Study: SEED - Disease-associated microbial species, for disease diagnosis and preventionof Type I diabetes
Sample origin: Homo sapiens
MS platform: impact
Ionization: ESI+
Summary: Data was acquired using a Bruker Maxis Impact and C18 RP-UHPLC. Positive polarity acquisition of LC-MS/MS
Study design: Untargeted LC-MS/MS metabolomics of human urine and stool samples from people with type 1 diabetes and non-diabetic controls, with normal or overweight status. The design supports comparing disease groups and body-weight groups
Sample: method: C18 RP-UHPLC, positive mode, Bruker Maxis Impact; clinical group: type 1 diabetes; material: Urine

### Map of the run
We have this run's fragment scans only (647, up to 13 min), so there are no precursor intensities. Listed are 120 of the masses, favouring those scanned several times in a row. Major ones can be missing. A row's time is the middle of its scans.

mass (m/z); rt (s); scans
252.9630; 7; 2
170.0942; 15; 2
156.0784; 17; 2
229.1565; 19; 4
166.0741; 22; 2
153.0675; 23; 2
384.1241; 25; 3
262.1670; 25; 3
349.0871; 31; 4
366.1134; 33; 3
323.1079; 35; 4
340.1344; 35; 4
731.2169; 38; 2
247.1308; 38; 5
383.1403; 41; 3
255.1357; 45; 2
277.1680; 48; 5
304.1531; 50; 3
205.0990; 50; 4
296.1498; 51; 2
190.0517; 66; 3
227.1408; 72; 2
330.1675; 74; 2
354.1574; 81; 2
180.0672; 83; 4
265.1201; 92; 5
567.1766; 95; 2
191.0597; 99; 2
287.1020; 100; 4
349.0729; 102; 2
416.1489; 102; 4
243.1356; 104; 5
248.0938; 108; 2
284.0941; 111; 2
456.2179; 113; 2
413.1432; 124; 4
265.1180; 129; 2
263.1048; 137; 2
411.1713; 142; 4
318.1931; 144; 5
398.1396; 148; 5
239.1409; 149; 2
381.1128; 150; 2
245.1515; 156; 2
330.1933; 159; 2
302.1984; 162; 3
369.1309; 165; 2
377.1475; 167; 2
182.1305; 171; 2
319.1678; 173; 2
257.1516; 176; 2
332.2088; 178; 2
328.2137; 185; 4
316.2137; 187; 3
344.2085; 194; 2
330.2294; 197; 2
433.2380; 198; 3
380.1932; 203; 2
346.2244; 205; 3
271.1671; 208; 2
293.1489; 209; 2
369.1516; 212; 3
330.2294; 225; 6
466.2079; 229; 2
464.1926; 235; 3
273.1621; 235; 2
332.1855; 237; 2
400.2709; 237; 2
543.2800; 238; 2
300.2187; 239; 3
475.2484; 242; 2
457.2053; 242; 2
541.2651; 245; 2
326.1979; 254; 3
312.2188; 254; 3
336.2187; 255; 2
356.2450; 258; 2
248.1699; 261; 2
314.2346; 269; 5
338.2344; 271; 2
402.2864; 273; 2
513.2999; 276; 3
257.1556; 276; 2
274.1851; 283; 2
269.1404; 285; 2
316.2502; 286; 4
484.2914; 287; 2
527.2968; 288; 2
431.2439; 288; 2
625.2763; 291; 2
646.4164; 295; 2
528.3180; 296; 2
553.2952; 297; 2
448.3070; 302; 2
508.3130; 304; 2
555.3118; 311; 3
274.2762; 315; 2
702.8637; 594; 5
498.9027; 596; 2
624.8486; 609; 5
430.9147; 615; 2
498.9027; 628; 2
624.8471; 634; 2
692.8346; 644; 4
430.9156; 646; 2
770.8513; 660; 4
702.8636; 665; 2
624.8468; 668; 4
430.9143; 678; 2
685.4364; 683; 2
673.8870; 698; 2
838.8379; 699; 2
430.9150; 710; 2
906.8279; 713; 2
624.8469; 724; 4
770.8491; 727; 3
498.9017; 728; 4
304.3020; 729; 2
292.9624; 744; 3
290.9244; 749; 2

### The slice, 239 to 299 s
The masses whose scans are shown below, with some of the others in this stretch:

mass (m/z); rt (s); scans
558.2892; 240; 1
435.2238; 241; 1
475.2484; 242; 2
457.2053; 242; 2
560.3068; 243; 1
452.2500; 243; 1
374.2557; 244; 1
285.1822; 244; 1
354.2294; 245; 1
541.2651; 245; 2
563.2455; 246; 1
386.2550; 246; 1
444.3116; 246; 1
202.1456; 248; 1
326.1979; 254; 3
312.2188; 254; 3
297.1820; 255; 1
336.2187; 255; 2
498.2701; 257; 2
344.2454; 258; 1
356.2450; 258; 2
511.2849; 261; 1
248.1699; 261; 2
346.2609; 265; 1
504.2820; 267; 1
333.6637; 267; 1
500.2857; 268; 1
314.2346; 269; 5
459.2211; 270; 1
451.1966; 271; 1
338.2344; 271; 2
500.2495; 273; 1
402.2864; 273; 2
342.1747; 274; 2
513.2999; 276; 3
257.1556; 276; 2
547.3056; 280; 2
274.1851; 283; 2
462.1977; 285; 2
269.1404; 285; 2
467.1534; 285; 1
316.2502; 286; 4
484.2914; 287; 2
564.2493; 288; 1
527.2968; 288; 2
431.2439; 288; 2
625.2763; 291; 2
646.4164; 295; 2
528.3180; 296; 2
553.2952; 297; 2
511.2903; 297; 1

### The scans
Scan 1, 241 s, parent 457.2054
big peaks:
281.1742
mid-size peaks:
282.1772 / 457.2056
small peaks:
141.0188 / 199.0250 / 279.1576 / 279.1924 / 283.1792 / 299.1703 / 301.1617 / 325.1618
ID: C20H34NaO10+; most likely C20H34O10 as [M+Na]+. No structure assigned. This ion alone may not settle the call. Estimated probability 0.75.
Peak formulas, by exact mass:
  281.1742 C14H26NaO4+
  457.2056 C20H34NaO10+ (precursor)

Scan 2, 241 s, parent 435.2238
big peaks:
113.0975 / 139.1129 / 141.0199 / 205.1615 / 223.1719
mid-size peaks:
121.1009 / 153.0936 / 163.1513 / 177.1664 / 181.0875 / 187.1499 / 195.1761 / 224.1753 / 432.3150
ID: Comes out with scan 1, and together they fit one molecule, C20H34O10, as [M+Na]+ there and [M+H]+ here. So this ion is probably C20H35O10+.
Peak formulas, by exact mass:
  113.0975 C7H13O+
  139.1129 C9H15O+
  141.0199 C6H5O4+
  177.1664 C13H21+
  181.0875 C10H13O3+
  187.1499 C14H19+
  195.1761 C13H23O+
  205.1615 C14H21O+
  223.1719 C14H23O2+

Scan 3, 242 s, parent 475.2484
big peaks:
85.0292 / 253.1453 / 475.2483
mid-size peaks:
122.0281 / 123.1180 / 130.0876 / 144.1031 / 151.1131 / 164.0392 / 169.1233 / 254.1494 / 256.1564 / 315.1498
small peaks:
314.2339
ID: C22H39N2O7S+; most likely C22H38N2O7S as [M+H]+. No structure assigned. Estimated probability 0.81.
Structure candidates for C22H38N2O7S [M+H]+, most likely first:
  CCCCCC=CC(CC(=O)OC(CC(=O)[O-])C[N+](C)(C)C)SCC(NC(C)=O)C(=O)O (in silico): 17%
  not listed: 83%
Peak formulas, by exact mass:
  85.0292 C4H5O2+
  122.0281 C3H8NO2S+
  123.1180 C9H15+
  130.0876 C6H12NO2+
  144.1031 C7H14NO2+
  151.1131 C10H15O+
  164.0392 C5H10NO3S+
  169.1233 C10H17O2+
  253.1453 C14H21O4+
  256.1564 C13H22NO4+
  314.2339 C17H32NO4+
  315.1498 C12H27O7S+
  475.2483 C22H39N2O7S+ (precursor)

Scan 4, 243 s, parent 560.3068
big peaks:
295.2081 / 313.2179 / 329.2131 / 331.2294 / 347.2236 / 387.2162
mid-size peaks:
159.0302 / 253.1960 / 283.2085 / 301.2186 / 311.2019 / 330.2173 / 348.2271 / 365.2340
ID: Best ion formula, uncertain: C27H46NO11+. Estimated probability 0.52.
Structure candidates for C27H42O11 [M+NH4]+, most likely first:
  Cortolone-3-glucuronide, CC12CC(OC3OC(C(=O)O)C(O)C(O)C3O)CCC1CCC1C2C(=O)CC2(C)C1CCC2(O)C(O)CO: 23%
  CC12CCC(O)CC1CCC1C2C(O)CC2(C)C1CCC2(O)C(=O)COC1OC(C(=O)O)C(O)C(O)C1O: 6%
  CC12CCC(OC3OC(C(=O)O)C(O)C(O)C3O)CC1CCC1C2C(=O)CC2(C)C1CCC2(O)C(O)CO: 3%
  not listed: 68%
Peak formulas, by exact mass:
  159.0302 C6H7O5+
  253.1960 C19H25+
  283.2085 C20H27O+
  295.2081 C21H27O+
  301.2186 C20H29O2+
  331.2294 C21H31O3+
  347.2236 C21H31O4+
  365.2340 C21H33O5+

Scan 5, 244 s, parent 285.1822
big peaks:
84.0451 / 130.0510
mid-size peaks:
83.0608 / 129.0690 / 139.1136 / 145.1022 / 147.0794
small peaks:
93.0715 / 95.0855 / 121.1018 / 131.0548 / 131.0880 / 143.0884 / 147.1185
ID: C14H25N2O4+; most likely C14H24N2O4 as [M+H]+. No structure assigned. Estimated probability 0.74. Likely class: Carboxylic acids and derivatives.
Peak formulas, by exact mass:
  83.0608 C4H7N2+
  84.0451 C4H6NO+
  93.0715 C7H9+
  95.0855 C7H11+
  121.1018 C9H13+
  130.0510 C5H8NO3+
  139.1136 C9H15O+
  145.1022 C11H13+
  147.1185 C11H15+

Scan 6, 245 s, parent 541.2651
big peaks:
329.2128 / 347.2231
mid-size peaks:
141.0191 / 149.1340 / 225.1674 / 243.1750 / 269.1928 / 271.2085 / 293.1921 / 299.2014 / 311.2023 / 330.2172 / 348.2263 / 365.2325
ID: Tentatively CC12CCC(OC3OC(C(=O)O)C(O)C(O)C3O)CC1CCC1C2C(=O)CC2(C)C1CCC2(O)C(=O)CO or a related isomer (C27H40O11, [M+H]+). Estimated probability 0.52. Likely class: Steroids and steroid derivatives.
Structure candidates for C27H40O11 [M+H]+, most likely first:
  CC12CCC(OC3OC(C(=O)O)C(O)C(O)C3O)CC1CCC1C2C(=O)CC2(C)C1CCC2(O)C(=O)CO: 33%
  CC12CCC(O)CC1CCC1C2C(=O)CC2(C)C1CCC2(O)C(=O)COC1OC(C(=O)O)C(O)C(O)C1O: 23%
  not listed: 44%
Peak formulas, by exact mass:
  141.0191 C6H5O4+
  149.1340 C11H17+
  243.1750 C17H23O+
  269.1928 C19H25O+
  271.2085 C19H27O+
  293.1921 C21H25O+
  299.2014 C20H27O2+
  311.2023 C21H27O2+
  329.2128 C21H29O3+
  347.2231 C21H31O4+
  365.2325 C21H33O5+

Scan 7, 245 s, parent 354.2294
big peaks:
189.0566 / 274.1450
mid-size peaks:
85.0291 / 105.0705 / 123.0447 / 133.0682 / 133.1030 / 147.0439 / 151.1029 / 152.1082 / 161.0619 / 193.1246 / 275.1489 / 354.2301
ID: C19H32NO5+; most likely C19H31NO5 as [M+H]+. No structure assigned. Estimated probability 0.76.
Structure candidates for C19H31NO5 [M+H]+, most likely first:
  CCC=CCC1C(=O)CCC1CC(=O)OC(CC(=O)[O-])C[N+](C)(C)C (in silico): 19%
  not listed: 81%
Peak formulas, by exact mass:
  85.0291 C4H5O2+
  105.0705 C8H9+
  123.0447 C7H7O2+
  133.1030 C10H13+
  152.1082 C9H14NO+
  161.0619 C10H9O2+
  189.0566 C11H9O3+
  193.1246 C12H17O2+
  274.1450 C16H20NO3+
  354.2301 C19H32NO5+ (precursor)

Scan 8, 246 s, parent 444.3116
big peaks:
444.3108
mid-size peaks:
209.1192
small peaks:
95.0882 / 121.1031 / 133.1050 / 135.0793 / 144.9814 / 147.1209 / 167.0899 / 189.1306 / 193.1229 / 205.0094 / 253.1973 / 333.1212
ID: Best ion formula, uncertain: C27H42NO4+. A better scan would help confirm this.

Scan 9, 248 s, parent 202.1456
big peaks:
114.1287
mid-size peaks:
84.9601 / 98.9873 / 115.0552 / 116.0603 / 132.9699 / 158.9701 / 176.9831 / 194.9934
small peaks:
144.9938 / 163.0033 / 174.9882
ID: Likely N-Acetylaminooctanoic acid, CCCCCCC(NC(C)=O)C(=O)O (C10H19NO3, [M+H]+). Much of the strong signal is not assigned to this ion.

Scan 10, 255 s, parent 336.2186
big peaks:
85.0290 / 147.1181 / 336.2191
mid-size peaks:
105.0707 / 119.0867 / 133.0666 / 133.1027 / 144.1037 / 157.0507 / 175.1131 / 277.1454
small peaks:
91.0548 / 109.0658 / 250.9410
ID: Tentatively the lipid CAR 12:4 (C19H29NO4, [M+H]+). Estimated probability 0.62.
Peak formulas, by exact mass:
  85.0290 C4H5O2+
  91.0548 C7H7+
  105.0707 C8H9+
  109.0658 C7H9O+
  119.0867 C9H11+
  133.0666 C9H9O+
  133.1027 C10H13+
  144.1037 C7H14NO2+
  147.1181 C11H15+
  157.0507 C7H9O4+
  175.1131 C12H15O+
  277.1454 C16H21O4+ (C3H9N lost)
  336.2191 C19H30NO4+ (precursor)

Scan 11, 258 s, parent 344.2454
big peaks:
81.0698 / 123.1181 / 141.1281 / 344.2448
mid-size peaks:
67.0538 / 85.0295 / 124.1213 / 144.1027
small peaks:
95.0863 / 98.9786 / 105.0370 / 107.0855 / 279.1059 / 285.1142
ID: C18H34NO5+; most likely C18H33NO5 as [M+H]+. No structure assigned. Estimated probability 0.84.
Peak formulas, by exact mass:
  67.0538 C5H7+
  81.0698 C6H9+
  85.0295 C4H5O2+
  95.0863 C7H11+
  107.0855 C8H11+
  123.1181 C9H15+
  141.1281 C9H17O+
  144.1027 C7H14NO2+
  344.2448 C18H34NO5+ (precursor)

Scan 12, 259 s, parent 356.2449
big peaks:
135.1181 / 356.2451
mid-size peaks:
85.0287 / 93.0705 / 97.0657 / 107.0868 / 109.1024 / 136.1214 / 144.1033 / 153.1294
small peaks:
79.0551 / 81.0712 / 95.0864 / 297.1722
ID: C19H34NO5+; most likely C19H33NO5 as [M+H]+. No structure assigned. Estimated probability 0.71.
Peak formulas, by exact mass:
  79.0551 C6H7+
  81.0712 C6H9+
  85.0287 C4H5O2+
  93.0705 C7H9+
  95.0864 C7H11+
  97.0657 C6H9O+
  107.0868 C8H11+
  109.1024 C8H13+
  135.1181 C10H15+
  144.1033 C7H14NO2+
  153.1294 C10H17O+
  297.1722 C16H25O5+ (C3H9N lost)
  356.2451 C19H34NO5+ (precursor)

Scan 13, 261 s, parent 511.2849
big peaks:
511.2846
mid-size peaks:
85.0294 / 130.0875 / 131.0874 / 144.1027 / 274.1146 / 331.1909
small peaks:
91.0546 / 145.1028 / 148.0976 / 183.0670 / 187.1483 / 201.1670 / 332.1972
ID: Best ion formula, uncertain: C26H43N2O6S+. Estimated probability 0.52.
Peak formulas, by exact mass:
  85.0294 C4H5O2+
  91.0546 C7H7+
  130.0875 C6H12NO2+
  131.0874 C10H11+
  144.1027 C7H14NO2+
  145.1028 C11H13+
  148.0976 C6H14NO3+
  183.0670 C9H11O4+
  187.1483 C14H19+
  274.1146 C12H20NO4S+
  511.2846 C26H43N2O6S+ (precursor)

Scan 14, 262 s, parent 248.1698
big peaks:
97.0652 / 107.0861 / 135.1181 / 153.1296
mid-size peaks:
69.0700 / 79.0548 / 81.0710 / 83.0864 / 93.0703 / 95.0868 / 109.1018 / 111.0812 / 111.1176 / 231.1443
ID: Composition C12H26NO2S+; not identified further. A better scan would help confirm this. Estimated probability 0.96.
Peak formulas, by exact mass:
  69.0700 C5H9+
  79.0548 C6H7+
  81.0710 C6H9+
  83.0864 C6H11+
  93.0703 C7H9+
  95.0868 C7H11+
  97.0652 C6H9O+
  107.0861 C8H11+
  109.1018 C8H13+
  111.0812 C7H11O+
  111.1176 C8H15+
  135.1181 C10H15+
  153.1296 C10H17O+
  231.1443 C12H23O2S+ (NH3 lost)

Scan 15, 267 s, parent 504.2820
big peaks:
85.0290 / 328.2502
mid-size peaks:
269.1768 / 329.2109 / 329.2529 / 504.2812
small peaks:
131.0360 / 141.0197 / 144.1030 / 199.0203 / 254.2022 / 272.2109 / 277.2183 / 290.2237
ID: Best ion formula, uncertain: C24H42NO10+. Estimated probability 0.68.
Peak formulas, by exact mass:
  85.0290 C4H5O2+
  131.0360 C5H7O4+
  141.0197 C6H5O4+
  144.1030 C7H14NO2+
  269.1768 C15H25O4+
  328.2502 C18H34NO4+
  504.2812 C24H42NO10+ (precursor)

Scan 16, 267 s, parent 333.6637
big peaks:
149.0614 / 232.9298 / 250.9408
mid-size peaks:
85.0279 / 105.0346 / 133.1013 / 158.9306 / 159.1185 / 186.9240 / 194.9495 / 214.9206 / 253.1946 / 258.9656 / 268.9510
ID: No formula scored well. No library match.

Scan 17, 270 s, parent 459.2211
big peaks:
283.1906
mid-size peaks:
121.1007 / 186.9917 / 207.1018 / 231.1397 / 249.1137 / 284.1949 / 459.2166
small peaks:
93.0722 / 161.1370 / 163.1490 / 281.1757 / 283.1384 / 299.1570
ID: Best ion formula, uncertain: C20H36NaO10+. A better scan would help confirm this. Estimated probability 0.71.
Peak formulas, by exact mass:
  163.1490 C12H19+
  231.1397 C15H19O2+
  249.1137 C14H17O4+
  283.1906 C14H28NaO4+

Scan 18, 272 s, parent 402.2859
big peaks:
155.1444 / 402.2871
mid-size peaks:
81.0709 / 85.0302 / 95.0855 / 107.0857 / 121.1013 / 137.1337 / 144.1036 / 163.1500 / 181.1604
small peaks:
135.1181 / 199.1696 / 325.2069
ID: C21H40NO6+; most likely C21H39NO6 as [M+H]+. No structure assigned. Estimated probability 0.88.
Peak formulas, by exact mass:
  81.0709 C6H9+
  85.0302 C4H5O2+
  95.0855 C7H11+
  107.0857 C8H11+
  121.1013 C9H13+
  135.1181 C10H15+
  137.1337 C10H17+
  144.1036 C7H14NO2+
  155.1444 C10H19O+
  163.1500 C12H19+
  181.1604 C12H21O+
  199.1696 C12H23O2+
  402.2871 C21H40NO6+ (precursor)

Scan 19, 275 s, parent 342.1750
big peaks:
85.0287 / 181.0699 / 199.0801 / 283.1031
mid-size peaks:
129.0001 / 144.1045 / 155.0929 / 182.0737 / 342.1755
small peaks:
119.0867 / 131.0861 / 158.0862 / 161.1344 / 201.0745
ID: By mass alone: 161.1344 C12H17+, 131.0861 C10H11+, 119.0867 C9H11+, 85.0287 C4H5O2+. Formula candidates: C17H28NO4S+ 0.32. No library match.

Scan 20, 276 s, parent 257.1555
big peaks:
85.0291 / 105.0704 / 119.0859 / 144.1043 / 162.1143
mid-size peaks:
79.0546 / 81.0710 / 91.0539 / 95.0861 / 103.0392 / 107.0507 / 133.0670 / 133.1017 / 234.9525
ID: By mass alone: 107.0507 C7H7O+, 105.0704 C8H9+, 95.0861 C7H11+, 85.0291 C4H5O2+, 81.0710 C6H9+, 79.0546 C6H7+. No formula scored well. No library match.

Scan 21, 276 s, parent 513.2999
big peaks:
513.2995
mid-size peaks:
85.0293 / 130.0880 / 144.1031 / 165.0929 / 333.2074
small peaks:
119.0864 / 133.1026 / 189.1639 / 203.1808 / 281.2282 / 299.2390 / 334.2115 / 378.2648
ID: Best ion formula, uncertain: C26H45N2O6S+. Estimated probability 0.56.
Structure candidates for C26H44N2O6S [M+H]+, most likely first:
  CCCCCCCC=CC=CC=CC(CC(=O)OC(CC(=O)[O-])C[N+](C)(C)C)SCC(N)C(=O)O (in silico): 15%
  not listed: 85%
Peak formulas, by exact mass:
  85.0293 C4H5O2+
  119.0864 C9H11+
  130.0880 C6H12NO2+
  133.1026 C10H13+
  144.1031 C7H14NO2+
  165.0929 C10H13O2+
  189.1639 C14H21+
  203.1808 C15H23+
  281.2282 C21H29+
  299.2390 C21H31O+
  333.2074 C20H29O4+
  378.2648 C22H36NO4+
  513.2995 C26H45N2O6S+ (precursor)

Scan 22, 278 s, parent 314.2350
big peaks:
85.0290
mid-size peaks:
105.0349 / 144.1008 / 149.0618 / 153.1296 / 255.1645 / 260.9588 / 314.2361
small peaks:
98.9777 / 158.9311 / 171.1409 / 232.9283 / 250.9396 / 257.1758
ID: Composition C17H32NO4+; not identified further. Estimated probability 0.98. Likely class: Fatty Acyls. A better scan would help confirm this.
Peak formulas, by exact mass:
  85.0290 C4H5O2+
  105.0349 C7H5O+
  149.0618 C9H9O2+
  153.1296 C10H17O+
  257.1758 C14H25O4+ (C3H7N lost)
  314.2361 C17H32NO4+ (precursor)

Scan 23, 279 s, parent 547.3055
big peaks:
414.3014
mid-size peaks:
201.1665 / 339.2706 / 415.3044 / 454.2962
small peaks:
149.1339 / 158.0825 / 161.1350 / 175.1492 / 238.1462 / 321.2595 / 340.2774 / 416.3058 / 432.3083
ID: Tentatively CC(CCC(=O)NCC(=O)O)C1CCC2C3C(O)CC4CC(OS(=O)(=O)O)CCC4(C)C3CCC12C or a related isomer (C26H43NO8S, [M+NH4]+). Estimated probability 0.51. Likely class: Steroids and steroid derivatives.
Structure candidates for C26H43NO8S [M+NH4]+, most likely first:
  CC(CCC(=O)NCC(=O)O)C1CCC2C3C(O)CC4CC(OS(=O)(=O)O)CCC4(C)C3CCC12C: 14%
  glycochenodeoxycholic acid 7-sulfate, CC(CCC(=O)NCC(=O)O)C1CCC2C3C(OS(=O)(=O)O)CC4CC(O)CCC4(C)C3CCC12C: 6%
  not listed: 80%
Peak formulas, by exact mass:
  158.0825 C7H12NO3+
  161.1350 C12H17+
  175.1492 C13H19+
  201.1665 C15H21+
  238.1462 C13H20NO3+
  339.2706 C24H35O+

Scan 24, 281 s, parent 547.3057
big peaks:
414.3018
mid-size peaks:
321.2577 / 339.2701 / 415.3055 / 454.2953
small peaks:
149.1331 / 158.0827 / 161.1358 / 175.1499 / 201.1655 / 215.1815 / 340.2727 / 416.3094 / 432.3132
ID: Tentatively CC(CCC(=O)NCC(=O)O)C1CCC2C3C(O)CC4CC(OS(=O)(=O)O)CCC4(C)C3CCC12C or a related isomer (C26H43NO8S, [M+NH4]+). Estimated probability 0.51. Likely class: Steroids and steroid derivatives.
Structure candidates for C26H43NO8S [M+NH4]+, most likely first:
  CC(CCC(=O)NCC(=O)O)C1CCC2C3C(O)CC4CC(OS(=O)(=O)O)CCC4(C)C3CCC12C: 14%
  glycochenodeoxycholic acid 7-sulfate, CC(CCC(=O)NCC(=O)O)C1CCC2C3C(OS(=O)(=O)O)CC4CC(O)CCC4(C)C3CCC12C: 6%
  not listed: 80%
Peak formulas, by exact mass:
  158.0827 C7H12NO3+
  175.1499 C13H19+
  201.1655 C15H21+
  215.1815 C16H23+
  339.2701 C24H35O+
  454.2953 C25H42O7+•

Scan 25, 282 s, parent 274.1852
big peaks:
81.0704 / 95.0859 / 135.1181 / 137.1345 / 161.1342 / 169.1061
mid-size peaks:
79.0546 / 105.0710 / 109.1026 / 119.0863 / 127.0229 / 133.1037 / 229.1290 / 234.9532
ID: Best ion formula, uncertain: C14H28NO2S+. Estimated probability 0.76.
Peak formulas, by exact mass:
  79.0546 C6H7+
  81.0704 C6H9+
  95.0859 C7H11+
  105.0710 C8H9+
  109.1026 C8H13+
  119.0863 C9H11+
  127.0229 C6H7OS+
  135.1181 C10H15+
  137.1345 C10H17+
  161.1342 C12H17+
  169.1061 C10H17S+
  229.1290 C12H21O2S+ (C2H7N lost)

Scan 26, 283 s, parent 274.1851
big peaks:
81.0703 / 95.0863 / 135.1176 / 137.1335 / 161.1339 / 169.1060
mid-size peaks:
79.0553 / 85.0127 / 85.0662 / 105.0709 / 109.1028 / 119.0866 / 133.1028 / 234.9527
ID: Best ion formula, uncertain: C14H28NO2S+. Estimated probability 0.76.
Peak formulas, by exact mass:
  79.0553 C6H7+
  81.0703 C6H9+
  85.0662 C5H9O+
  95.0863 C7H11+
  105.0709 C8H9+
  109.1028 C8H13+
  119.0866 C9H11+
  133.1028 C10H13+
  135.1176 C10H15+
  137.1335 C10H17+
  161.1339 C12H17+
  169.1060 C10H17S+

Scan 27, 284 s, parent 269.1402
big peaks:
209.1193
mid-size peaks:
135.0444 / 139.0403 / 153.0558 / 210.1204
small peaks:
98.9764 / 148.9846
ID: [M+H]+ of C14H20O5; best candidate, uncertain: CCCCCc1oc(CCC(=O)O)c(C(=O)O)c1C. Estimated probability 0.62.
Structure candidates for C14H20O5 [M+H]+, most likely first:
  CCCCCc1oc(CCC(=O)O)c(C(=O)O)c1C: 62%
  not listed: 38%
Peak formulas, by exact mass:
  135.0444 C8H7O2+
  139.0403 C7H7O3+
  153.0558 C8H9O3+
  209.1193 C12H17O3+ (C2H4O2 lost)

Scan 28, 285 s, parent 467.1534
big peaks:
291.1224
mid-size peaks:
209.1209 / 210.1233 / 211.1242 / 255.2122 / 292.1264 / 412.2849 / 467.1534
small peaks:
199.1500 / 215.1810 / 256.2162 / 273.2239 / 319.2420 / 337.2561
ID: C20H28NaO11+; most likely C20H28O11 as [M+Na]+. No structure assigned. Estimated probability 0.79.
Structure candidates for C20H28O11 [M+Na]+, most likely first:
  CC12CCC(C(=O)OC3OC(C(=O)O)C(O)C(O)C3O)C(CCC(=O)O)C1CCC2=O: 23%
  not listed: 77%
Peak formulas, by exact mass:
  199.1500 C15H19+
  215.1810 C16H23+
  291.1224 C14H20NaO5+
  467.1534 C20H28NaO11+ (precursor)

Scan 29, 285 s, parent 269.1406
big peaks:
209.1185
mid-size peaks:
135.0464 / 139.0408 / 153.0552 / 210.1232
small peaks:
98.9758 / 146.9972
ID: [M+H]+ of C14H20O5; best candidate, uncertain: CCCCCc1oc(CCC(=O)O)c(C(=O)O)c1C. Estimated probability 0.62.
Structure candidates for C14H20O5 [M+H]+, most likely first:
  CCCCCc1oc(CCC(=O)O)c(C(=O)O)c1C: 62%
  not listed: 38%
Peak formulas, by exact mass:
  139.0408 C7H7O3+
  153.0552 C8H9O3+
  209.1185 C12H17O3+ (C2H4O2 lost)

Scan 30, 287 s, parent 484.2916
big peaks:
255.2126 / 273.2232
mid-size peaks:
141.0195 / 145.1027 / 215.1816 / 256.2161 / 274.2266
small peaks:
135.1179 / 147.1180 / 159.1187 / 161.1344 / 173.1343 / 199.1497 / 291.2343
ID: [M+NH4]+ of C25H38O8; probably Androsterone glucuronide, CC12CCC3C(CCC4CC(OC5OC(C(=O)O)C(O)C(O)C5O)CCC43C)C1CCC2=O or a near isomer. Estimated probability 0.75. Likely class: Steroids and steroid derivatives.
Peak formulas, by exact mass:
  135.1179 C10H15+
  141.0195 C6H5O4+
  145.1027 C11H13+
  147.1180 C11H15+
  159.1187 C12H15+
  173.1343 C13H17+
  199.1497 C15H19+
  215.1816 C16H23+
  255.2126 C19H27+
  273.2232 C19H29O+
  291.2343 C19H31O2+

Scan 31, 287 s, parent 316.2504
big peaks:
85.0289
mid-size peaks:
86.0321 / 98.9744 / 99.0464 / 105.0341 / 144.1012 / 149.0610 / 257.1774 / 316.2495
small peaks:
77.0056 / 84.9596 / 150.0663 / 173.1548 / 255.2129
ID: Composition C17H34NO4+; not identified further. Estimated probability 0.98. Likely class: Fatty Acyls. A better scan would help confirm this.
Peak formulas, by exact mass:
  85.0289 C4H5O2+
  105.0341 C7H5O+
  149.0610 C9H9O2+
  173.1548 C10H21O2+
  257.1774 C14H25O4+ (C3H9N lost)
  316.2495 C17H34NO4+ (precursor)

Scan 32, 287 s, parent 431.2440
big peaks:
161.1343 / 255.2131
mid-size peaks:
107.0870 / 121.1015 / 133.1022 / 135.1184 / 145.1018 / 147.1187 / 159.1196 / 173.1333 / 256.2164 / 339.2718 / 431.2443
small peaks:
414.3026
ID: Comes out with scan 30, and the two masses fit one molecule, C25H38O8, as [M+NH4]+ there and [M+H-2H2O]+ here. [M+H-2H2O]+ of C25H38O8; probably Androsterone glucuronide, CC12CCC3C(CCC4CC(OC5OC(C(=O)O)C(O)C(O)C5O)CCC43C)C1CCC2=O or a near isomer. Estimated probability 0.81. Likely class: Steroids and steroid derivatives.
Peak formulas, by exact mass:
  107.0870 C8H11+
  121.1015 C9H13+
  133.1022 C10H13+
  135.1184 C10H15+
  145.1018 C11H13+
  147.1187 C11H15+
  161.1343 C12H17+
  173.1333 C13H17+
  255.2131 C19H27+
  431.2443 C25H35O6+ (precursor)

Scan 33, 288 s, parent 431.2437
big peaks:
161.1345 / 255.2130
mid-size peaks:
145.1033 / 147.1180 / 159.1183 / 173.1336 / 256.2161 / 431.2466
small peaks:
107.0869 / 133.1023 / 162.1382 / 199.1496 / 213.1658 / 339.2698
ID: Comes out with scan 30, and together they fit one molecule, C25H38O8, as [M+NH4]+ there and [M+H-2H2O]+ here. [M+H-2H2O]+ of C25H38O8; probably Androsterone glucuronide, CC12CCC3C(CCC4CC(OC5OC(C(=O)O)C(O)C(O)C5O)CCC43C)C1CCC2=O or a near isomer. Estimated probability 0.82. Likely class: Steroids and steroid derivatives.
Peak formulas, by exact mass:
  107.0869 C8H11+
  133.1023 C10H13+
  145.1033 C11H13+
  147.1180 C11H15+
  159.1183 C12H15+
  161.1345 C12H17+
  173.1336 C13H17+
  199.1496 C15H19+
  213.1658 C16H21+
  255.2130 C19H27+
  431.2466 C25H35O6+ (precursor)

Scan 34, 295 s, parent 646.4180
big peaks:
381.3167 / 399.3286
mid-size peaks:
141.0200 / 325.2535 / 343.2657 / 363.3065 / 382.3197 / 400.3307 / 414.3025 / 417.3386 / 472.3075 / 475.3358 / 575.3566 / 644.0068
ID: Best ion formula, uncertain: C33H60NO11+.

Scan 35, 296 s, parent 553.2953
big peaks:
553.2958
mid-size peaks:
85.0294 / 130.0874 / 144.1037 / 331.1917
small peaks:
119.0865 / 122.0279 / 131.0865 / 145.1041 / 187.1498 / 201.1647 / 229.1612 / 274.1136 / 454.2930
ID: By mass alone: 144.1037 C7H14NO2+, 131.0865 C10H11+, 119.0865 C9H11+, 85.0294 C4H5O2+. No formula scored well. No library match.

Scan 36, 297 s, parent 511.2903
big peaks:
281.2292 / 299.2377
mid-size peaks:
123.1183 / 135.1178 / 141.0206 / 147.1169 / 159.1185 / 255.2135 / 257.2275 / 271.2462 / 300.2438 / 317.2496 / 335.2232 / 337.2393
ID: Tentatively 17alpha-hydroxypregnanolone glucuronide, CC(=O)C1(O)CCC2C3CCC4CC(OC5OC(C(=O)O)C(O)C(O)C5O)CCC4(C)C3CCC21C or a related isomer (C27H42O9, [M+H]+). Estimated probability 0.51. Likely class: Steroids and steroid derivatives.
Structure candidates for C27H42O9 [M+H]+, most likely first:
  17alpha-hydroxypregnanolone glucuronide, CC(=O)C1(O)CCC2C3CCC4CC(OC5OC(C(=O)O)C(O)C(O)C5O)CCC4(C)C3CCC21C: 41%
  CC12CCC(O)CC1CCC1C2CCC2(C)C(C(=O)COC3OC(C(=O)O)C(O)C(O)C3O)CCC12: 6%
  not listed: 53%
Peak formulas, by exact mass:
  123.1183 C9H15+
  135.1178 C10H15+
  147.1169 C11H15+
  159.1185 C12H15+
  255.2135 C19H27+
  257.2275 C19H29+
  271.2462 C20H31+
  281.2292 C21H29+
  299.2377 C21H31O+
  317.2496 C21H33O2+
  335.2232 C20H31O4+
  337.2393 C20H33O4+

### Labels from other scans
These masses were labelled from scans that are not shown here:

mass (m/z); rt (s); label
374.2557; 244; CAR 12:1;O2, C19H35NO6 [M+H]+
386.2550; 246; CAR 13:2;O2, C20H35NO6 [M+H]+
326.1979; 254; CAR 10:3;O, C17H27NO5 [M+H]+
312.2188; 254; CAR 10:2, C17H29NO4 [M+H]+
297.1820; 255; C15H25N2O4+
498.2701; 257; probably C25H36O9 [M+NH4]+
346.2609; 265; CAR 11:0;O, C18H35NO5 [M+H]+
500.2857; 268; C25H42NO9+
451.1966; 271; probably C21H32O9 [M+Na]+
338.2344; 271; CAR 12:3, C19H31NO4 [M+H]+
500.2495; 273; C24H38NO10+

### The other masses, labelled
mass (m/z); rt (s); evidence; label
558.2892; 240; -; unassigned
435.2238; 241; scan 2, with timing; probably [M+H]+ of the molecule that gives 457.2053 (C20H34O10)
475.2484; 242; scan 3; probably C22H38N2O7S [M+H]+
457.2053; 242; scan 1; probably C20H34O10 [M+Na]+
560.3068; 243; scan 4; tentatively C27H46NO11+
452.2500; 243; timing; probably [M+NH4]+ of the molecule that gives 457.2053 (C20H34O10)
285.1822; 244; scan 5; probably C14H24N2O4 [M+H]+
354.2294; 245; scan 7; probably C19H31NO5 [M+H]+
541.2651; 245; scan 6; tentatively CC12CCC(OC3OC(C(=O)O)C(O)C(O)C3O)CC1CCC1C2C(=O)CC2(C)C1CCC2(O)C(=O)CO or an isomer, C27H40O11 [M+H]+
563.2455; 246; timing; probably [M+Na]+ of the molecule that gives 541.2651 (C27H40O11)
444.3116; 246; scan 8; tentatively C27H42NO4+
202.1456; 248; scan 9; likely N-Acetylaminooctanoic acid, C10H19NO3 [M+H]+ (the spectrum may be mixed)
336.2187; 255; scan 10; tentatively CAR 12:4, C19H29NO4 [M+H]+
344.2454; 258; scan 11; probably C18H33NO5 [M+H]+
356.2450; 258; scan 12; probably C19H33NO5 [M+H]+
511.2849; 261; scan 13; tentatively C26H43N2O6S+
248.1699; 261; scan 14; probably C12H26NO2S+
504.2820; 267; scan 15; tentatively C24H42NO10+
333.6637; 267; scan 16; unassigned
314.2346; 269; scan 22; probably C17H32NO4+
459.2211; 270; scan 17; tentatively C20H36NaO10+
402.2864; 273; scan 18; probably C21H39NO6 [M+H]+
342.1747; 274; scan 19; unassigned
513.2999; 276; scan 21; tentatively C26H45N2O6S+
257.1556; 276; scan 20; unassigned
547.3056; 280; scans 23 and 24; tentatively CC(CCC(=O)NCC(=O)O)C1CCC2C3C(O)CC4CC(OS(=O)(=O)O)CCC4(C)C3CCC12C or an isomer, C26H43NO8S [M+NH4]+
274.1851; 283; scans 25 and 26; tentatively C14H28NO2S+
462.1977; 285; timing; probably [M+NH4]+ of the molecule that gives 467.1534 (C20H28O11)
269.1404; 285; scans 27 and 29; tentatively CCCCCc1oc(CCC(=O)O)c(C(=O)O)c1C, C14H20O5 [M+H]+
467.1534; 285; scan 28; probably C20H28O11 [M+Na]+
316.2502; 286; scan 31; probably C17H34NO4+
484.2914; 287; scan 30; likely Androsterone glucuronide or an isomer, C25H38O8 [M+NH4]+
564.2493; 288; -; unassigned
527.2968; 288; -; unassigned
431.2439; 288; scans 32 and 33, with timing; probably [M+H-2H2O]+ of the molecule that gives 484.2914 (likely Androsterone glucuronide or an isomer)
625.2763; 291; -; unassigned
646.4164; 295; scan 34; tentatively C33H60NO11+
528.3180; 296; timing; probably [M+NH4]+ of the molecule that gives 511.2903 (tentatively 17alpha-hydroxypregnanolone glucuronide or an isomer)
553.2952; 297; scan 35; unassigned
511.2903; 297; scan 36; tentatively 17alpha-hydroxypregnanolone glucuronide or an isomer, C27H42O9 [M+H]+

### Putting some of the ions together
- At 242 s, 3 masses probably come from one molecule, C20H34O10: 457.2053 [M+Na]+, 435.2238 [M+H]+ and 452.2500 [M+NH4]+.
- At 245 s, 2 masses probably come from one molecule, tentatively CC12CCC(OC3OC(C(=O)O)C(O)C(O)C3O)CC1CCC1C2C(=O)CC2(C)C1CCC2(O)C(=O)CO or an isomer (C27H40O11): 541.2651 [M+H]+ and 563.2455 [M+Na]+.
- At 285 s, 2 masses probably come from one molecule, C20H28O11: 467.1534 [M+Na]+ and 462.1977 [M+NH4]+.
- At 287 s, 2 masses probably come from one molecule, likely Androsterone glucuronide or an isomer (C25H38O8): 484.2914 [M+NH4]+ and 431.2439 [M+H-2H2O]+.
- At 297 s, 2 masses probably come from one molecule, tentatively 17alpha-hydroxypregnanolone glucuronide or an isomer (C27H42O9): 511.2903 [M+H]+ and 528.3180 [M+NH4]+.